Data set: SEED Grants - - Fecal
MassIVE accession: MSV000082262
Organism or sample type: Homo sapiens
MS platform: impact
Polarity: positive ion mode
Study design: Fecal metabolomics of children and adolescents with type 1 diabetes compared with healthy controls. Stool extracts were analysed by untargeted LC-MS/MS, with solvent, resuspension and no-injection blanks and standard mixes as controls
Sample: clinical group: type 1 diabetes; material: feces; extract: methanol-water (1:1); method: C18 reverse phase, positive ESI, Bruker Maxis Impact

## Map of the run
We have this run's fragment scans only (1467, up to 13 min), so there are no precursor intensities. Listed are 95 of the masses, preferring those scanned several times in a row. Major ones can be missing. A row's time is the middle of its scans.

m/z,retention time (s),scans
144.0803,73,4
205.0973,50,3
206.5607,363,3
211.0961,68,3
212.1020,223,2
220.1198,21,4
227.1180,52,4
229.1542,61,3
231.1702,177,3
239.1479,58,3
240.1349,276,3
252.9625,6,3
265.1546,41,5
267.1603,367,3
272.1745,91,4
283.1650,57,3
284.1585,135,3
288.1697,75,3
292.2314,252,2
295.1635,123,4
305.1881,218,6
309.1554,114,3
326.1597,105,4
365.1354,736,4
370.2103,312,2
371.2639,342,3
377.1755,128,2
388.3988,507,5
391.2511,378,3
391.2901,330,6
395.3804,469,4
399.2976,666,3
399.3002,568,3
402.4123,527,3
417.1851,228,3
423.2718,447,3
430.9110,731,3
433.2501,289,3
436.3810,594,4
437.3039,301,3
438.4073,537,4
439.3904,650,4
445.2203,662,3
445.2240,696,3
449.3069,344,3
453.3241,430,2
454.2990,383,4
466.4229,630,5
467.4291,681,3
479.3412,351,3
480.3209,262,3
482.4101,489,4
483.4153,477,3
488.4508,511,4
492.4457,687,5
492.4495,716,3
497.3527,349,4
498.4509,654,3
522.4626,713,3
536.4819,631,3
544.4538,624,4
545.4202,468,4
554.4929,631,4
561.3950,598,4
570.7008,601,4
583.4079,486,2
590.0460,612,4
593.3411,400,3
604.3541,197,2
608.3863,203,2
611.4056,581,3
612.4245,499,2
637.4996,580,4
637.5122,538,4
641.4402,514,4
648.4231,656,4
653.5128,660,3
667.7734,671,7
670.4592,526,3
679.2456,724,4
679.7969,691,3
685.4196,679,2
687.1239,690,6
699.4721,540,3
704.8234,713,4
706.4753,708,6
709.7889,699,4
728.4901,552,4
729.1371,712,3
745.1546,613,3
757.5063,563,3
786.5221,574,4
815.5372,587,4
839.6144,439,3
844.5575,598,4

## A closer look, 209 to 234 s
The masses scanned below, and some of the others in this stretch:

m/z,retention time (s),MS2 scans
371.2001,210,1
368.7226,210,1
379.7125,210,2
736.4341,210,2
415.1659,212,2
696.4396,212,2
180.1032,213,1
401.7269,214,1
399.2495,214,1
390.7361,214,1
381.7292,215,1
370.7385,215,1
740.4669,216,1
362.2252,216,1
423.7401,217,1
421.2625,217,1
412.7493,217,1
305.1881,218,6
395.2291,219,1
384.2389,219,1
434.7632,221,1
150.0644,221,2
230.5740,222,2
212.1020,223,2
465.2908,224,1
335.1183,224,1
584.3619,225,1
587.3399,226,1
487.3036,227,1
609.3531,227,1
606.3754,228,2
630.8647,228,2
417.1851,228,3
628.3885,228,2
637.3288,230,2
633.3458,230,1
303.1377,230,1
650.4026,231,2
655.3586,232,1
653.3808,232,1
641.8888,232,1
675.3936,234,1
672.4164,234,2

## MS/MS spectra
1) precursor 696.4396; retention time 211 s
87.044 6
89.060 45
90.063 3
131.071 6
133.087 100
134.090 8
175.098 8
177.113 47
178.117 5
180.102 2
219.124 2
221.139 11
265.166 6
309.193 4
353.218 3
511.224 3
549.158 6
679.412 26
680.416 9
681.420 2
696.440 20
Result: Likely HO-PEG15-OH, OCCOCCOCCOCCOCCOCCOCCOCCOCCOCCOCCOCCOCCOCCOCCO (C30H62O16, [M+NH4]+). Class: Organooxygen compounds.
Peaks:
  m/z 87.044 C4H7O2+
  m/z 89.060 C4H9O2+ from *CCOCCO
  m/z 131.071 C6H11O3+
  m/z 133.087 C6H13O3+ from *CCOCCOCCO
  m/z 175.098 C8H15O4+
  m/z 177.113 C8H17O4+ from *CCOCCOCCOCCO
  m/z 221.139 C10H21O5+ from *CCOCCOCCOCCOCCO
  m/z 265.166 C12H25O6+ from *CCOCCOCCOCCOCCOCCO
  m/z 679.412 C30H63O16+ (loss of NH3)
  m/z 696.440 C30H66NO16+ (precursor)
Possible structures for C30H62O16 [M+NH4]+ (probability):
  75% HO-PEG15-OH, OCCOCCOCCOCCOCCOCCOCCOCCOCCOCCOCCOCCOCCOCCOCCO
  25% none of these

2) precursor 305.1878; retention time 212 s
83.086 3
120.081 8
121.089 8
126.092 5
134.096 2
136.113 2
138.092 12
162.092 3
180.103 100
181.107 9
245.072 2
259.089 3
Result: The ion is C17H25N2O3+. This scan alone may not settle the call.
Peaks:
  m/z 120.081 C8H10N+
  m/z 126.092 C7H12NO+
  m/z 138.092 C8H12NO+
  m/z 180.103 C10H14NO2+

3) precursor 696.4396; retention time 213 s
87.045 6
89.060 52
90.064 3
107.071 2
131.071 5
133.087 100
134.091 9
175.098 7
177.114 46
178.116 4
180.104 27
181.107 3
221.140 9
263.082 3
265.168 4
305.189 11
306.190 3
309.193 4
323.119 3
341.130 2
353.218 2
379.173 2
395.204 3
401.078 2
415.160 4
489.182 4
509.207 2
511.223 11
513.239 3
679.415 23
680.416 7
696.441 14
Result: Tentative composition C30H66NO16+.
Peaks:
  m/z 87.045 C4H7O2+
  m/z 89.060 C4H9O2+
  m/z 131.071 C6H11O3+
  m/z 133.087 C6H13O3+
  m/z 175.098 C8H15O4+
  m/z 177.114 C8H17O4+
  m/z 180.104 C10H14NO2+
  m/z 221.140 C10H21O5+
  m/z 305.189 C22H25O+
  m/z 511.223 C18H39O16+
  m/z 679.415 C30H63O16+ (loss of NH3)
  m/z 696.441 C30H66NO16+ (precursor)

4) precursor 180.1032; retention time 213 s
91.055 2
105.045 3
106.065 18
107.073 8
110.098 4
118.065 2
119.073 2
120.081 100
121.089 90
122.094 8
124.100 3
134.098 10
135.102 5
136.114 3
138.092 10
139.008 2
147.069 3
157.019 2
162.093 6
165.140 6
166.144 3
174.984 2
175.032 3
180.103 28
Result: Ion C10H14NO2+, likely [M+H]+ of C10H13NO2; structure open. Class: Pyridines and derivatives.
Peaks:
  m/z 106.065 C7H8N+ (loss of C3H6O2)
  m/z 110.098 C7H12N+ (loss of C3H2O2)
  m/z 120.081 C8H10N+ (loss of C2H4O2)
  m/z 134.098 C9H12N+ (loss of CH2O2)
  m/z 138.092 C8H12NO+ (loss of C2H2O)
  m/z 180.103 C10H14NO2+ (precursor)

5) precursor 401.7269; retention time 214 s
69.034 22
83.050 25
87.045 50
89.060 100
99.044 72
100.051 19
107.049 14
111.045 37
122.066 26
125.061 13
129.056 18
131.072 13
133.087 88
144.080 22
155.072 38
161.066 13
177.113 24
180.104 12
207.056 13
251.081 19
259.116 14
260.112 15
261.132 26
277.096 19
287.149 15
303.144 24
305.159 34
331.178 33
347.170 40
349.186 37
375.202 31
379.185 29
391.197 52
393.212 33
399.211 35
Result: By mass alone: 125.061 C7H9O2+, 89.060 C4H9O2+, 87.045 C4H7O2+. Often a marker: 89.060 (polyethylene glycol unit); isomers are possible.

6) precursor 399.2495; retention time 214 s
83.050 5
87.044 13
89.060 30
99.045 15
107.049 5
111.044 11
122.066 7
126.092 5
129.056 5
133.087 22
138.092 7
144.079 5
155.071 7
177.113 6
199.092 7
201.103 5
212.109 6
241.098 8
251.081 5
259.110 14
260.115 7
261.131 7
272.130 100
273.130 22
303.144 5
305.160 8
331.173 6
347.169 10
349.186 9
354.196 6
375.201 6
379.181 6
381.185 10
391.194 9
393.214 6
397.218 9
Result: By mass alone: 89.060 C4H9O2+, 87.044 C4H7O2+. Often a marker: 89.060 (polyethylene glycol unit); isomers are possible.

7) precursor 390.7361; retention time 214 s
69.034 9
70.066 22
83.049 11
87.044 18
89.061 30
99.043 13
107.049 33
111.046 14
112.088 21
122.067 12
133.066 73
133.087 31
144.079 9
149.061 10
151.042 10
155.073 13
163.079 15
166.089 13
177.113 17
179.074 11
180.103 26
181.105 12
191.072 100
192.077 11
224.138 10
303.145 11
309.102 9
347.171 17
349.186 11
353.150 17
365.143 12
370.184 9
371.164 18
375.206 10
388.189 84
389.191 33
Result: By mass alone: 111.046 C6H7O2+, 89.061 C4H9O2+, 87.044 C4H7O2+, 70.066 C4H8N+. Often a marker: 89.061 (polyethylene glycol unit), 70.066 (proline immonium); isomers are possible.

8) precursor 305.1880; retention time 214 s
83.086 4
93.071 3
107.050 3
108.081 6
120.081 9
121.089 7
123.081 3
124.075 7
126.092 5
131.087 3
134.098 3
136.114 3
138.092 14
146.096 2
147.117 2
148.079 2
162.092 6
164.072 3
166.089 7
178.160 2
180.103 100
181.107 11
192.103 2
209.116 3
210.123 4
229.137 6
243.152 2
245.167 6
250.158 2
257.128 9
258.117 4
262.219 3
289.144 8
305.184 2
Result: The ion is C17H25N2O3+. This scan alone may not settle the call.
Peaks:
  m/z 83.086 C6H11+
  m/z 108.081 C7H10N+
  m/z 120.081 C8H10N+
  m/z 124.075 C7H10NO+
  m/z 126.092 C7H12NO+
  m/z 138.092 C8H12NO+
  m/z 162.092 C10H12NO+
  m/z 180.103 C10H14NO2+
  m/z 245.167 C15H21N2O+ (loss of C2H4O2)
  m/z 257.128 C15H17N2O2+
  m/z 305.184 C17H25N2O3+ (precursor)

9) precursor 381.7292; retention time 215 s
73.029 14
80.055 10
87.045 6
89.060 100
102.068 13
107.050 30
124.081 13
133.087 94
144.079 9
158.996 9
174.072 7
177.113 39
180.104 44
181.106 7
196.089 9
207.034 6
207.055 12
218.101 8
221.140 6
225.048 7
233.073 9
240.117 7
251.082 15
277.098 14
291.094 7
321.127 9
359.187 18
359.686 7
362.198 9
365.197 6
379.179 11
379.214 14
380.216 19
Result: By mass alone: 89.060 C4H9O2+, 87.045 C4H7O2+, 73.029 C3H5O2+. Often a marker: 89.060 (polyethylene glycol unit); isomers are possible.

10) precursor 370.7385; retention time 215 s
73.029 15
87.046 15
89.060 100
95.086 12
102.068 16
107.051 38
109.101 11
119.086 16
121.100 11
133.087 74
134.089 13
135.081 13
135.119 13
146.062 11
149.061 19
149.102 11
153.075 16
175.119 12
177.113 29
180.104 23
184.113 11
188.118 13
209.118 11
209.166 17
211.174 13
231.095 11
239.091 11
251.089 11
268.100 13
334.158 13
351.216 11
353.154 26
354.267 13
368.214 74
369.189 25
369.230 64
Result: By mass alone: 95.086 C7H11+, 89.060 C4H9O2+, 73.029 C3H5O2+. Often a marker: 89.060 (polyethylene glycol unit); isomers are possible.

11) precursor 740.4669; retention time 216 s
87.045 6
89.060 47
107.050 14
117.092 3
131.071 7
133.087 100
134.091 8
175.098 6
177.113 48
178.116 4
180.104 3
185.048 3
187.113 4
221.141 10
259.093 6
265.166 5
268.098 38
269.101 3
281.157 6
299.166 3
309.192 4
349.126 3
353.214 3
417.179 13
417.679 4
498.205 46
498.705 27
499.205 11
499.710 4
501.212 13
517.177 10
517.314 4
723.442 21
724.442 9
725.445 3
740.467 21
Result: The ion is C32H70NO17+. Class: Organooxygen compounds. This scan alone may not settle the call.
Peaks:
  m/z 87.045 C4H7O2+
  m/z 89.060 C4H9O2+
  m/z 107.050 C7H7O+
  m/z 131.071 C6H11O3+
  m/z 133.087 C6H13O3+
  m/z 175.098 C8H15O4+
  m/z 177.113 C8H17O4+
  m/z 187.113 C13H15O+
  m/z 265.166 C12H25O6+
  m/z 268.098 C16H14NO3+
  m/z 281.157 C12H25O7+
  m/z 498.205 C16H36NO16+
  m/z 723.442 C32H67O17+ (loss of NH3)
  m/z 740.467 C32H70NO17+ (precursor)

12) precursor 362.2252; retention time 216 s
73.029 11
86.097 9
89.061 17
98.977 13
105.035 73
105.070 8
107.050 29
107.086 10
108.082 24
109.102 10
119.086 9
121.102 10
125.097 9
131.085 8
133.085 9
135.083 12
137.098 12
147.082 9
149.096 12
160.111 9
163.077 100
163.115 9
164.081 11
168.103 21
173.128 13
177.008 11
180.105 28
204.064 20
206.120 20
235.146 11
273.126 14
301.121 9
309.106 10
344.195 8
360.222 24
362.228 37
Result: By mass alone: 137.098 C9H13O+, 121.102 C9H13+, 109.102 C8H13+, 108.082 C7H10N+, 107.086 C8H11+, 105.070 C8H9+, 89.061 C4H9O2+, 86.097 C5H12N+, 73.029 C3H5O2+. Often a marker: 89.061 (polyethylene glycol unit); isomers are possible.

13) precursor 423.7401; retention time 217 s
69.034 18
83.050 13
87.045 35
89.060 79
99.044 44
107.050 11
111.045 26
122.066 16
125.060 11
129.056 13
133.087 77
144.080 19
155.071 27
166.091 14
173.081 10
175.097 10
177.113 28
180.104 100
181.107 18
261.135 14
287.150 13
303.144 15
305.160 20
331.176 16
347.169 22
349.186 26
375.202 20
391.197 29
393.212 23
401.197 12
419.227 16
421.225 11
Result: By mass alone: 89.060 C4H9O2+, 87.045 C4H7O2+. Often a marker: 89.060 (polyethylene glycol unit); isomers are possible.

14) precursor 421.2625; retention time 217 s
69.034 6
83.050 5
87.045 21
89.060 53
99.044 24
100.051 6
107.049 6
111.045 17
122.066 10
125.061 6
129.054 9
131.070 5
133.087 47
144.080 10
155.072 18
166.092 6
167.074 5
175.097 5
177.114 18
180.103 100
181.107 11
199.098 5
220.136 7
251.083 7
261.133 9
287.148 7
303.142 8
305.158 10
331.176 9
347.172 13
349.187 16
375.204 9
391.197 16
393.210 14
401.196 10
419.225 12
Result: By mass alone: 89.060 C4H9O2+, 87.045 C4H7O2+. Often a marker: 89.060 (polyethylene glycol unit); isomers are possible.

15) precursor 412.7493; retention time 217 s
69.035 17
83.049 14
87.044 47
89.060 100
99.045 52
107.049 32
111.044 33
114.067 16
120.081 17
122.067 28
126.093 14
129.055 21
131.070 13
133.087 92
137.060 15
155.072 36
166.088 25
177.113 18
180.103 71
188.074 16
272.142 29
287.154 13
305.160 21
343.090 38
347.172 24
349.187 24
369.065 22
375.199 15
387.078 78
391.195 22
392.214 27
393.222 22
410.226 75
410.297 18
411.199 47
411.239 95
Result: By mass alone: 126.093 C7H12NO+, 89.060 C4H9O2+, 87.044 C4H7O2+. Often a marker: 89.060 (polyethylene glycol unit); isomers are possible.

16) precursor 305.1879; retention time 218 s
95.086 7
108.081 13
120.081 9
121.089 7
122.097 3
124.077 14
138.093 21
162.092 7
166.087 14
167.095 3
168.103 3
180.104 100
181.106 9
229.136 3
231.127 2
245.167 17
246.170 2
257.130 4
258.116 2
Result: The ion is C17H25N2O3+.
Peaks:
  m/z 95.086 C7H11+
  m/z 108.081 C7H10N+
  m/z 120.081 C8H10N+
  m/z 124.077 C7H10NO+
  m/z 138.093 C8H12NO+
  m/z 162.092 C10H12NO+
  m/z 166.087 C9H12NO2+
  m/z 180.104 C10H14NO2+
  m/z 245.167 C15H21N2O+ (loss of C2H4O2)

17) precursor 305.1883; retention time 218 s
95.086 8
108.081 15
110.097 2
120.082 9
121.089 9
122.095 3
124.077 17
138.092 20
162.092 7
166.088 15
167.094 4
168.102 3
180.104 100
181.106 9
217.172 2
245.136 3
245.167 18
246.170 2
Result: The ion is C17H25N2O3+.
Peaks:
  m/z 95.086 C7H11+
  m/z 108.081 C7H10N+
  m/z 120.082 C8H10N+
  m/z 124.077 C7H10NO+
  m/z 138.092 C8H12NO+
  m/z 162.092 C10H12NO+
  m/z 166.088 C9H12NO2+
  m/z 180.104 C10H14NO2+
  m/z 245.167 C15H21N2O+ (loss of C2H4O2)

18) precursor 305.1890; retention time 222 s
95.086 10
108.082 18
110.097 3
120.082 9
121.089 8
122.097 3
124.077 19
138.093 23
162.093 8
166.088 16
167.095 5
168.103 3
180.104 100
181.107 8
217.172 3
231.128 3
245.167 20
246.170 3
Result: The ion is C17H25N2O3+. Some main peaks are unassigned, so the spectrum may be mixed.

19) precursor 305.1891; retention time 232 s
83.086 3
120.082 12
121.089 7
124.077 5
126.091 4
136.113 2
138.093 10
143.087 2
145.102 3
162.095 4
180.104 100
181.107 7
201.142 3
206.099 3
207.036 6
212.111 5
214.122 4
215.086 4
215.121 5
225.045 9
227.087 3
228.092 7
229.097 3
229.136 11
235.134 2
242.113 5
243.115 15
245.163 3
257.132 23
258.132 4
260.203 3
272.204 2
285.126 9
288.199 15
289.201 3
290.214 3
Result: Tentative composition C17H25N2O3+. This scan alone may not settle the call. Some main peaks are unassigned, so the spectrum may be mixed.

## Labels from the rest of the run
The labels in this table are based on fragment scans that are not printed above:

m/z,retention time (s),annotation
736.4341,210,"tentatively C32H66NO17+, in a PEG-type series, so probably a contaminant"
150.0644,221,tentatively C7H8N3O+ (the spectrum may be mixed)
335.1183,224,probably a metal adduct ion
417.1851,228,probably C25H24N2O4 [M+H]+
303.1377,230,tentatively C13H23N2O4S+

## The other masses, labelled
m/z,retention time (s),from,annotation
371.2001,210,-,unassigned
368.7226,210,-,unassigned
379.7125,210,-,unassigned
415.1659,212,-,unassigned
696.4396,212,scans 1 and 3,"likely HO-PEG15-OH, C30H62O16 [M+NH4]+, usually a lab contaminant"
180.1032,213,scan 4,probably C10H13NO2 [M+H]+
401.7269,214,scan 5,unassigned
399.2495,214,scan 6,unassigned
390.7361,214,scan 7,unassigned
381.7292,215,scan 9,unassigned
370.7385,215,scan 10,unassigned
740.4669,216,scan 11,"probably C32H70NO17+, in a PEG-type series, so probably a contaminant"
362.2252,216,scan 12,unassigned
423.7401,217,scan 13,unassigned
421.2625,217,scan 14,unassigned
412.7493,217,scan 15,unassigned
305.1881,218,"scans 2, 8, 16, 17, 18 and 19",probably C17H25N2O3+
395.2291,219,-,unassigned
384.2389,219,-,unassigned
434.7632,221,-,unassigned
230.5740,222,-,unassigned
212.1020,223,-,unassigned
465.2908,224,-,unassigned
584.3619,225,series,"likely an ethoxylated polymer, one of a series 44.026 Da apart in neutral mass"
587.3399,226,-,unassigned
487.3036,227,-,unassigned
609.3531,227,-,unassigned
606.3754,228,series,"likely an ethoxylated polymer, one of a series 44.026 Da apart in neutral mass"
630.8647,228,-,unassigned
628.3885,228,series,"likely an ethoxylated polymer, one of a series 44.026 Da apart in neutral mass"
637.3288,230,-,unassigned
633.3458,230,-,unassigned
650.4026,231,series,"likely an ethoxylated polymer, one of a series 44.026 Da apart in neutral mass"
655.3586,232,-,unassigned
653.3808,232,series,"likely an ethoxylated polymer, one of a series 44.026 Da apart in neutral mass"
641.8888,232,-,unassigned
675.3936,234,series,"likely an ethoxylated polymer, one of a series 44.026 Da apart in neutral mass"
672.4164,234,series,"likely an ethoxylated polymer, one of a series 44.026 Da apart in neutral mass"